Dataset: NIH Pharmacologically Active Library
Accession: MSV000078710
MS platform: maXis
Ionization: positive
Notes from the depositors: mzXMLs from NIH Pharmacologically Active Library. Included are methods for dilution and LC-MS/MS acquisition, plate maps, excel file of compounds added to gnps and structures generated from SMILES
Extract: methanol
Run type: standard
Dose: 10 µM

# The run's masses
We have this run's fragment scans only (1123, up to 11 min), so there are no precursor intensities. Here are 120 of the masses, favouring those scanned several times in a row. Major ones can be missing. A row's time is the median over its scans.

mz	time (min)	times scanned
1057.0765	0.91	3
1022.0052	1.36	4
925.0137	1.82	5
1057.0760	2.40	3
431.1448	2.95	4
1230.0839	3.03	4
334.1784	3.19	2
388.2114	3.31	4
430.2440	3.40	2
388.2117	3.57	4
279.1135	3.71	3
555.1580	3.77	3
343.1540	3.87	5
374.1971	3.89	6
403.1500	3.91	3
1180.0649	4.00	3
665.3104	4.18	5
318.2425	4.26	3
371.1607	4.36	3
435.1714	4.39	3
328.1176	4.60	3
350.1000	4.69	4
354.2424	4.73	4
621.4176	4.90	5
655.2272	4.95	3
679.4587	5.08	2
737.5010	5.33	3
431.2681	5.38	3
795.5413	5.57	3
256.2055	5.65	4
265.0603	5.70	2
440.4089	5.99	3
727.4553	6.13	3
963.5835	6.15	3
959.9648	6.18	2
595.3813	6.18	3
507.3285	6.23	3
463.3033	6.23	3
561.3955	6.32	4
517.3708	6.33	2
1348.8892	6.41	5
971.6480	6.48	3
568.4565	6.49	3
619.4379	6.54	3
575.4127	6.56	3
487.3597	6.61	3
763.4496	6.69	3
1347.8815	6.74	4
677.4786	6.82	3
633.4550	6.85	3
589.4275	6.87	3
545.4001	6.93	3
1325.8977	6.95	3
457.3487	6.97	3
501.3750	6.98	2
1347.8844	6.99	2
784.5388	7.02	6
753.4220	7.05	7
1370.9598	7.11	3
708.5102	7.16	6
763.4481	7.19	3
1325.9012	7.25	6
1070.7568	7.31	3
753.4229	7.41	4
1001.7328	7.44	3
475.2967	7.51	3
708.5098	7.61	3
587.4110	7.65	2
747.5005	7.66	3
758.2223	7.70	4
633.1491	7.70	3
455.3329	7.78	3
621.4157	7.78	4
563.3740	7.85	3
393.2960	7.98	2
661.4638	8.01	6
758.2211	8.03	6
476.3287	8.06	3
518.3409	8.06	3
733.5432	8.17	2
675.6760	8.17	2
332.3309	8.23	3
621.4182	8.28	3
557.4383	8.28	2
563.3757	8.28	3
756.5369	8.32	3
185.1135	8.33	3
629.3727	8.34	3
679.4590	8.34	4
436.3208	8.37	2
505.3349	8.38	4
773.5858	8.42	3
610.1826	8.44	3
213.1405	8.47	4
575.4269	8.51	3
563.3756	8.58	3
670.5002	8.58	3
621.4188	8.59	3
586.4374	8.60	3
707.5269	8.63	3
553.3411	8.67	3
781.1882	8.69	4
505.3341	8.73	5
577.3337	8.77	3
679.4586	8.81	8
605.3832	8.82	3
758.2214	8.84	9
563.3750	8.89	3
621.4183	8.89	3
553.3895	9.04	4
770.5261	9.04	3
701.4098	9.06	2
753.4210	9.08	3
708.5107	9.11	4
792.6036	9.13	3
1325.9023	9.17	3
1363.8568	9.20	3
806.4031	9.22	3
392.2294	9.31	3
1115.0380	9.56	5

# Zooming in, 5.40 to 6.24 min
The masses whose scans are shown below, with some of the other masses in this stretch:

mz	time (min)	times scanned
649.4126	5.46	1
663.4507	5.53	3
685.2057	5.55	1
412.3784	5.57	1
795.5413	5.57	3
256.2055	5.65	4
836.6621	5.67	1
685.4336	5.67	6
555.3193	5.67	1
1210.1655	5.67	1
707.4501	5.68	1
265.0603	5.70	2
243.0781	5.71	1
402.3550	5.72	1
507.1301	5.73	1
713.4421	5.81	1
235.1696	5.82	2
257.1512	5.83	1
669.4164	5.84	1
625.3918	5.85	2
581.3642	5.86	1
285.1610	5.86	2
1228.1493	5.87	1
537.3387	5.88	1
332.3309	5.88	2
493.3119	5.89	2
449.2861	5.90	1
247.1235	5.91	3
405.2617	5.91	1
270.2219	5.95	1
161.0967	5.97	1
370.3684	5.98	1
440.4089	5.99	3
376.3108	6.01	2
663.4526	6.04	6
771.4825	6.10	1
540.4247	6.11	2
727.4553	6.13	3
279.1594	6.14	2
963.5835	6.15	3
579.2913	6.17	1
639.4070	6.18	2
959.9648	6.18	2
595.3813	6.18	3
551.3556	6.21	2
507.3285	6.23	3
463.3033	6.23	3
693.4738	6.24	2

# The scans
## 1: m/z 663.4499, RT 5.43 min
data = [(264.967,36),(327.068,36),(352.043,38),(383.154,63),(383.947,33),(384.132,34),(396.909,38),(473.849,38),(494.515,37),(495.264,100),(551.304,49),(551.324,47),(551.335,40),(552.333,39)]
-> Ion formula probably C42H64O4P+. A better scan would help confirm this. Some main peaks are unassigned, so the spectrum may be mixed.

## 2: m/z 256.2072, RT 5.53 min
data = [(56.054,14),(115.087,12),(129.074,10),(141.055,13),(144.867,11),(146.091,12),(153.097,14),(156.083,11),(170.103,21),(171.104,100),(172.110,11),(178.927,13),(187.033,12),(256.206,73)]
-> Ion formula probably C18H26N+.

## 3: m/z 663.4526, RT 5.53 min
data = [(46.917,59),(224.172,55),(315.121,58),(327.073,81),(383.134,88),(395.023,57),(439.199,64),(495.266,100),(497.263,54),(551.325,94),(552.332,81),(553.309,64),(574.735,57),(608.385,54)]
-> Ion formula probably C42H64O4P+. A better scan would help confirm this. Some main peaks are unassigned, so the spectrum may be mixed.

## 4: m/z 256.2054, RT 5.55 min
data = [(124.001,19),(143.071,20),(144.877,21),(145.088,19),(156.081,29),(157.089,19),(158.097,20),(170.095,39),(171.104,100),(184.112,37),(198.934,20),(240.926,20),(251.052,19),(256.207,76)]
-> Ion formula probably C18H26N+.

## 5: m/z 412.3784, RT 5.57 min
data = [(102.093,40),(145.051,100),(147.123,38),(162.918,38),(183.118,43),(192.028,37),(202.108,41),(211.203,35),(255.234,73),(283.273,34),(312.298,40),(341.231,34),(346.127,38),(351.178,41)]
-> Ion formula probably C25H50NO3+. Some main peaks are unassigned, so the spectrum may be mixed.

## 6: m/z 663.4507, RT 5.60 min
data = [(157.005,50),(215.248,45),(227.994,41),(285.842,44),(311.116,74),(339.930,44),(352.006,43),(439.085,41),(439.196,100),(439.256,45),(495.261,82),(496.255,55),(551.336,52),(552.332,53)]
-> Ion formula probably C42H64O4P+. A better scan would help confirm this. Some main peaks are unassigned, so the spectrum may be mixed.

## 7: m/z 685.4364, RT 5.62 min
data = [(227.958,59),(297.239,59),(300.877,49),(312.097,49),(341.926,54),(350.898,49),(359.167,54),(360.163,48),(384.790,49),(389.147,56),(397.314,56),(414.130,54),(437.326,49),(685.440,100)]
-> Ion formula probably C42H63NaO4P+. This ion alone may not settle the call. Some main peaks are unassigned, so the spectrum may be mixed.

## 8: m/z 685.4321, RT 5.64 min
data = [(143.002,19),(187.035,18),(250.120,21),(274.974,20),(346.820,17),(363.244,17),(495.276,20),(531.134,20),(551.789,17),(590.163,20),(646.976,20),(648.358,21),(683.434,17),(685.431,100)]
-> Ion formula probably C42H63NaO4P+. This ion alone may not settle the call.

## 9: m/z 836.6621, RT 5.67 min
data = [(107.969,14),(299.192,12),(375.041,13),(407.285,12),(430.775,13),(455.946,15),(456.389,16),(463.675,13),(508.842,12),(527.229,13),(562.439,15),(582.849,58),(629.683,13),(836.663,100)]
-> Ion formula probably C49H90NO9+. A better scan would help confirm this.

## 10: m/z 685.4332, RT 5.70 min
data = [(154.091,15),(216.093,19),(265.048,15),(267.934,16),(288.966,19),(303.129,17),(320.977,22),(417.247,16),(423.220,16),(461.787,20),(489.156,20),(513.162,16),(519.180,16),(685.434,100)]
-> Ion formula probably C42H63NaO4P+. This ion alone may not settle the call.

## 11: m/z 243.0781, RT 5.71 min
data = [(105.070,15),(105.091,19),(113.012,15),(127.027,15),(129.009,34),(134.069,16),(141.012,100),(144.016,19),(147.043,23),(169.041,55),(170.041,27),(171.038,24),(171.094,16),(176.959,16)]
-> Ion formula probably C12H16ClO3+. Some main peaks are unassigned, so the spectrum may be mixed.

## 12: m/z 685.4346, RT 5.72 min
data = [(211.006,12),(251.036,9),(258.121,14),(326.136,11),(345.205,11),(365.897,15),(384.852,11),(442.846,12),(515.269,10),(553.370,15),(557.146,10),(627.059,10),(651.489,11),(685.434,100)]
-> Ion formula C42H63NaO4P+; adduct and structure open. This ion alone may not settle the call.

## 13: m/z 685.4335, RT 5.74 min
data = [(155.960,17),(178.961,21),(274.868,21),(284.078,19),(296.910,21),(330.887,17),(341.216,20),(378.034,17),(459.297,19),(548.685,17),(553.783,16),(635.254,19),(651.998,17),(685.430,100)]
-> Ion formula probably C42H63NaO4P+. This ion alone may not settle the call. Some main peaks are unassigned, so the spectrum may be mixed.

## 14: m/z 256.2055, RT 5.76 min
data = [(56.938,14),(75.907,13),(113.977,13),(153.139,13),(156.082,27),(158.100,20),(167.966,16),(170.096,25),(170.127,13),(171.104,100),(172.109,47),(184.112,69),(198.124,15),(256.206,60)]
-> Ion formula probably C18H26N+. Some main peaks are unassigned, so the spectrum may be mixed.

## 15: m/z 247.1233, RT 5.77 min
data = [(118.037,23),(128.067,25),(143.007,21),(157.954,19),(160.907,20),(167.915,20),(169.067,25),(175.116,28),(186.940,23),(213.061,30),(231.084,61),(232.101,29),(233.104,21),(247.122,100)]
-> Ion formula C17H15N2+; adduct and structure open. A better scan would help confirm this. Some main peaks are unassigned, so the spectrum may be mixed.

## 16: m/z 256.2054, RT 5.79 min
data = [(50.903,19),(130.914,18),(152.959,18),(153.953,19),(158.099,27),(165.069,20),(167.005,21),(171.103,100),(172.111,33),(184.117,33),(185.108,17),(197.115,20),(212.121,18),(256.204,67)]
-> Ion formula probably C18H26N+. Some main peaks are unassigned, so the spectrum may be mixed.

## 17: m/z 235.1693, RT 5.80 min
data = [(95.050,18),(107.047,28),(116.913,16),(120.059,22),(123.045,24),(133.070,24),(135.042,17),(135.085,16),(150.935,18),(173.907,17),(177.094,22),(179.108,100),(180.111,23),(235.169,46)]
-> Ion formula probably C15H23O2+. Some main peaks are unassigned, so the spectrum may be mixed.

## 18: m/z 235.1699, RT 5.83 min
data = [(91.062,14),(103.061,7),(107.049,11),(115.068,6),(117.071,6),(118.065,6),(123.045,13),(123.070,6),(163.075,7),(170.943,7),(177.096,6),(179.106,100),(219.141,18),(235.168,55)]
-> Likely formula C15H22O2 ([M+H]+, ion C15H23O2+). Estimated probability 0.74.
Peak formulas, by exact mass: m/z 107.049 C7H7O+ | m/z 117.071 C9H9+ | m/z 123.045 C7H7O2+ | m/z 163.075 C10H11O2+ loss of C5H12 | m/z 179.106 C11H15O2+ loss of C4H8 | m/z 235.168 C15H23O2+ (precursor)

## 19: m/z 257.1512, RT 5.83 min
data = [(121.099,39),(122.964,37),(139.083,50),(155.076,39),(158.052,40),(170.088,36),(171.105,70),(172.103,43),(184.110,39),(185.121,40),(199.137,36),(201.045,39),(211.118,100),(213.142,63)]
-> Elutes with scan 18, and together they fit one molecule, C15H22O2, as [M+H]+ there and [M+Na]+ here. That would make the ion C15H22NaO2+.

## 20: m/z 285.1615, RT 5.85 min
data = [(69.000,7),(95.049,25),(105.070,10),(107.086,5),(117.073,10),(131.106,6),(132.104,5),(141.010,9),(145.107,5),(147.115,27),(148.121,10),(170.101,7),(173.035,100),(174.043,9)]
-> Likely formula C15H25O3P ([M+H]+, ion C15H26O3P+). Estimated probability 0.90. Likely class: Benzene and substituted derivatives. A better scan would help confirm this.
Peak formulas, by exact mass: m/z 105.070 C8H9+ | m/z 107.086 C8H11+ | m/z 147.115 C11H15+ | m/z 173.035 C7H10O3P+

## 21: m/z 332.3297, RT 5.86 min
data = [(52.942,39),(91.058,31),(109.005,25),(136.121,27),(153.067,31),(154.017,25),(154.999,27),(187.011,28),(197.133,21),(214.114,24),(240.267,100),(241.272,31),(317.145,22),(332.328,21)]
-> Likely Benzyl-dimethyl-tetradecylammonium, CCCCCCCCCCCCCC[N+](C)(C)Cc1ccccc1 or a close isomer (C23H42N, [M]+). Some main peaks are unassigned, so the spectrum may be mixed.

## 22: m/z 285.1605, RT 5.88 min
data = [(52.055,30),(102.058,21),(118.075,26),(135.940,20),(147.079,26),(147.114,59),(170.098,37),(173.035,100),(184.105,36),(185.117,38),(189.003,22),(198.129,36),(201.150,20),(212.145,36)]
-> Ion formula C15H26O3P+; adduct and structure open. A better scan would help confirm this.

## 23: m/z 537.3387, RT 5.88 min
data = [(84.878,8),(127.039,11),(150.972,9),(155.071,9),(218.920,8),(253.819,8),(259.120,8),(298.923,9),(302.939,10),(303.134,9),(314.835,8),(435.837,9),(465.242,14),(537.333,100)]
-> Ion formula probably C28H50NaO8+. A better scan would help confirm this.

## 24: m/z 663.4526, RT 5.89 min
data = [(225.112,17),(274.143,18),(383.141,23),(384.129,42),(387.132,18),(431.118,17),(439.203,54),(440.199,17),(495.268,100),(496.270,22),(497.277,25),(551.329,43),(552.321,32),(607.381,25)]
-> Ion formula C42H64O4P+; adduct and structure open. Some main peaks are unassigned, so the spectrum may be mixed.

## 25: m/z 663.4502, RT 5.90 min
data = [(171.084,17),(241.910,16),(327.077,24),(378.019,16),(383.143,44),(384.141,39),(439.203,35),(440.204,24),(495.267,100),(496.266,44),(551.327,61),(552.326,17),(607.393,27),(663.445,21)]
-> [M+H]+ of C42H63O4P; a weak lead is Tris(2,4-di-tert-butylphenyl)phosphate, CC(C)(C)c1ccc(OP(=O)(Oc2ccc(C(C)(C)C)cc2C(C)(C)C)Oc2ccc(C(C)(C)C)cc2C(C)(C)C)c(C(C)(C)C)c1 or something close to it. Estimated probability 0.58. Likely class: Organic phosphoric acids and derivatives.
Peak formulas, by exact mass: m/z 383.143 C22H24O4P+ | m/z 439.203 C26H32O4P+ | m/z 495.267 C30H40O4P+ | m/z 551.327 C34H48O4P+ | m/z 607.393 C38H56O4P+ loss of C4H8 | m/z 663.445 C42H64O4P+ (precursor)
Candidates for C42H63O4P [M+H]+, with the chance of each: Tris(2,4-di-tert-butylphenyl)phosphate, CC(C)(C)c1ccc(OP(=O)(Oc2ccc(C(C)(C)C)cc2C(C)(C)C)Oc2ccc(C(C)(C)C)cc2C(C)(C)C)c(C(C)(C)C)c1 (0.43) | tris(2,6-ditert-butylphenyl) phosphate, CC(C)(C)c1cccc(C(C)(C)C)c1OP(=O)(Oc1c(C(C)(C)C)cccc1C(C)(C)C)Oc1c(C(C)(C)C)cccc1C(C)(C)C (0.04) | none of these (0.53)

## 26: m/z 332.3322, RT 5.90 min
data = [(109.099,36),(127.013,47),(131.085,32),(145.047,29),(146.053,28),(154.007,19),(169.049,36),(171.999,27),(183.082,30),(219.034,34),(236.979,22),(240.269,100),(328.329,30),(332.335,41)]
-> Likely Benzyl-dimethyl-tetradecylammonium, CCCCCCCCCCCCCC[N+](C)(C)Cc1ccccc1 or a close isomer (C23H42N, [M]+). Some main peaks are unassigned, so the spectrum may be mixed.

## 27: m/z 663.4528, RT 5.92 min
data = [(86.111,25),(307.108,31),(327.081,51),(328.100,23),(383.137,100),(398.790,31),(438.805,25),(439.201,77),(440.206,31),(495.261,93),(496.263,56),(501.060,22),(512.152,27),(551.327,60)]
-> Ion formula probably C42H64O4P+.

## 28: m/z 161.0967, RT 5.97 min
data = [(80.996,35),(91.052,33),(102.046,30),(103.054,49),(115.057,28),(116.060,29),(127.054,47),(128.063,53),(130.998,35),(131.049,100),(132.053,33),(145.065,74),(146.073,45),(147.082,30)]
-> Ion formula C11H13O+; adduct and structure open. A better scan would help confirm this. Estimated probability 0.96.
Peak formulas, by exact mass: m/z 91.052 C7H7+ loss of C4H6O | m/z 103.054 C8H7+ loss of C3H6O | m/z 127.054 C10H7+ | m/z 131.049 C9H7O+ loss of C2H6 | m/z 145.065 C10H9O+ loss of CH4

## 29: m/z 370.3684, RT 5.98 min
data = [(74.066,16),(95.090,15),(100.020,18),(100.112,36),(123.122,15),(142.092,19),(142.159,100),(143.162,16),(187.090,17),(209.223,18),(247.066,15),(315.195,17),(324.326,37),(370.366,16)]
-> Ion formula probably C23H48NO2+. Some main peaks are unassigned, so the spectrum may be mixed.

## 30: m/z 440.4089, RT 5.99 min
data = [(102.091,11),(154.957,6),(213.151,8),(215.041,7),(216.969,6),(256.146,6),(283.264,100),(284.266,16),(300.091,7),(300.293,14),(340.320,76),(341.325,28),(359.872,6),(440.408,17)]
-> Likely formula C27H53NO3 ([M+H]+, ion C27H54NO3+). Estimated probability 0.90.
Peak formulas, by exact mass: m/z 102.091 C5H12NO+ | m/z 283.264 C18H35O2+ | m/z 340.320 C21H42NO2+ | m/z 440.408 C27H54NO3+ (precursor)
Candidates for C27H53NO3 [M+H]+, with the chance of each: CCCCCCCCCCCCCCCC(=O)OCCN1C(C)(C)CC(O)CC1(C)C (in silico) (0.21) | none of these (0.79)

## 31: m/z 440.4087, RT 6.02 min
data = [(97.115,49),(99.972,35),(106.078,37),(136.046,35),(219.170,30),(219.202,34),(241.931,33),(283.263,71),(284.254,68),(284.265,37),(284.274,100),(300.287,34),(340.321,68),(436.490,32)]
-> Ion formula C27H54NO3+; adduct and structure open. A better scan would help confirm this. Some main peaks are unassigned, so the spectrum may be mixed.

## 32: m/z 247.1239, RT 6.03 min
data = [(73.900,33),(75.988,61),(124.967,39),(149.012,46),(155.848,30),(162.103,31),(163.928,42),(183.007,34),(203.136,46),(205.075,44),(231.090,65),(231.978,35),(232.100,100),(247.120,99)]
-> Ion formula C17H15N2+; adduct and structure open. A better scan would help confirm this. Some main peaks are unassigned, so the spectrum may be mixed.

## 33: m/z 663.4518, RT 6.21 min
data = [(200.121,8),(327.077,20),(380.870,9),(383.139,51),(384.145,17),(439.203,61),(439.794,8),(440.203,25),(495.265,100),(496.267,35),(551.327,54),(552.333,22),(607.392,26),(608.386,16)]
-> Likely Tris(2,4-di-tert-butylphenyl)phosphate, CC(C)(C)c1ccc(OP(=O)(Oc2ccc(C(C)(C)C)cc2C(C)(C)C)Oc2ccc(C(C)(C)C)cc2C(C)(C)C)c(C(C)(C)C)c1 (C42H63O4P, [M+H]+). Estimated probability 0.80. Likely class: Organic phosphoric acids and derivatives.
Peak formulas, by exact mass: m/z 383.139 C22H24O4P+ | m/z 439.203 C26H32O4P+ | m/z 495.265 C30H40O4P+ | m/z 551.327 C34H48O4P+ | m/z 607.392 C38H56O4P+ loss of C4H8
Candidates for C42H63O4P [M+H]+, with the chance of each: Tris(2,4-di-tert-butylphenyl)phosphate, CC(C)(C)c1ccc(OP(=O)(Oc2ccc(C(C)(C)C)cc2C(C)(C)C)Oc2ccc(C(C)(C)C)cc2C(C)(C)C)c(C(C)(C)C)c1 (0.80) | none of these (0.20)

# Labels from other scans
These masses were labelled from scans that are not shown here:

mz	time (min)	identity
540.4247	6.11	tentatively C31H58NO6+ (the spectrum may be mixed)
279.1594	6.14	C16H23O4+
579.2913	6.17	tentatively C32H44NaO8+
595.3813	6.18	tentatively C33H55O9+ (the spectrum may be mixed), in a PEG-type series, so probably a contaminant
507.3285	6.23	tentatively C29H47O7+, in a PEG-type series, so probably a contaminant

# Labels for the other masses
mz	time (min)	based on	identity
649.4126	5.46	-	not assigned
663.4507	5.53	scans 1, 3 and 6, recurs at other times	tentatively C42H64O4P+ (the spectrum may be mixed) (perhaps background, or a peak's tail)
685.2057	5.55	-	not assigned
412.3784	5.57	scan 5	tentatively C25H50NO3+ (the spectrum may be mixed)
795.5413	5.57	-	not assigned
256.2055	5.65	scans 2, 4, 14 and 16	tentatively C18H26N+
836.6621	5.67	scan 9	tentatively C49H90NO9+
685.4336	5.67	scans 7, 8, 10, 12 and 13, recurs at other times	tentatively C42H63NaO4P+ (the spectrum may be mixed) (perhaps background, or a peak's tail)
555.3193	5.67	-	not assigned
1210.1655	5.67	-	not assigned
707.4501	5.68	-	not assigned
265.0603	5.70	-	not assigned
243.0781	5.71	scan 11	tentatively C12H16ClO3+ (the spectrum may be mixed)
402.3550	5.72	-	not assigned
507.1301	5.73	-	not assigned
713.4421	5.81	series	probably a PEG-type polymer or detergent, in a series 44.026 Da apart in neutral mass
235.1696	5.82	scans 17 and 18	probably C15H22O2 [M+H]+
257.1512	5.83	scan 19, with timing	probably [M+Na]+ of the molecule that gives 235.1696 (C15H22O2)
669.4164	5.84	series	probably a PEG-type polymer or detergent, in a series 44.026 Da apart in neutral mass
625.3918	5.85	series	probably a PEG-type polymer or detergent, in a series 44.026 Da apart in neutral mass
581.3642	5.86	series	probably a PEG-type polymer or detergent, in a series 44.026 Da apart in neutral mass
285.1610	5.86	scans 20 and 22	probably C15H25O3P [M+H]+
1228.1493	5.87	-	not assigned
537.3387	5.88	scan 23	tentatively C28H50NaO8+, in a PEG-type series, so probably a contaminant
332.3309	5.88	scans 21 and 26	likely Benzyl-dimethyl-tetradecylammonium or an isomer, C23H42N [M]+ (the spectrum may be mixed), usually a lab contaminant
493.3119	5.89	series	probably a PEG-type polymer or detergent, in a series 44.026 Da apart in neutral mass
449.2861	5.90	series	probably a PEG-type polymer or detergent, in a series 44.026 Da apart in neutral mass
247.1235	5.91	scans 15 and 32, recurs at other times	probably C17H15N2+ (the spectrum may be mixed) (perhaps background, or a peak's tail)
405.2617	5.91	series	probably a PEG-type polymer or detergent, in a series 44.026 Da apart in neutral mass
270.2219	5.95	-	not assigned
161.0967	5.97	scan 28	probably C11H13O+
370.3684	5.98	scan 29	tentatively C23H48NO2+ (the spectrum may be mixed)
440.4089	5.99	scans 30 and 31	probably C27H53NO3 [M+H]+
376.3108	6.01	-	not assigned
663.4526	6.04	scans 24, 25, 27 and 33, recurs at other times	likely Tris(2,4-di-tert-butylphenyl)phosphate, C42H63O4P [M+H]+, usually a lab contaminant (perhaps background, or a peak's tail)
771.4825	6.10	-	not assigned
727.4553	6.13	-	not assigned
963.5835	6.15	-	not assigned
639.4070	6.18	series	probably a PEG-type polymer or detergent, in a series 44.026 Da apart in neutral mass
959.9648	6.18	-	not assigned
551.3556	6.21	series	probably a PEG-type polymer or detergent, in a series 44.026 Da apart in neutral mass
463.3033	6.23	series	probably a PEG-type polymer or detergent, in a series 44.026 Da apart in neutral mass
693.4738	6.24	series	probably a PEG-type polymer or detergent, in a series 44.026 Da apart in neutral mass

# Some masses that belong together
- At 5.82 min, 2 masses probably come from one molecule, C15H22O2: 235.1696 [M+H]+ and 257.1512 [M+Na]+.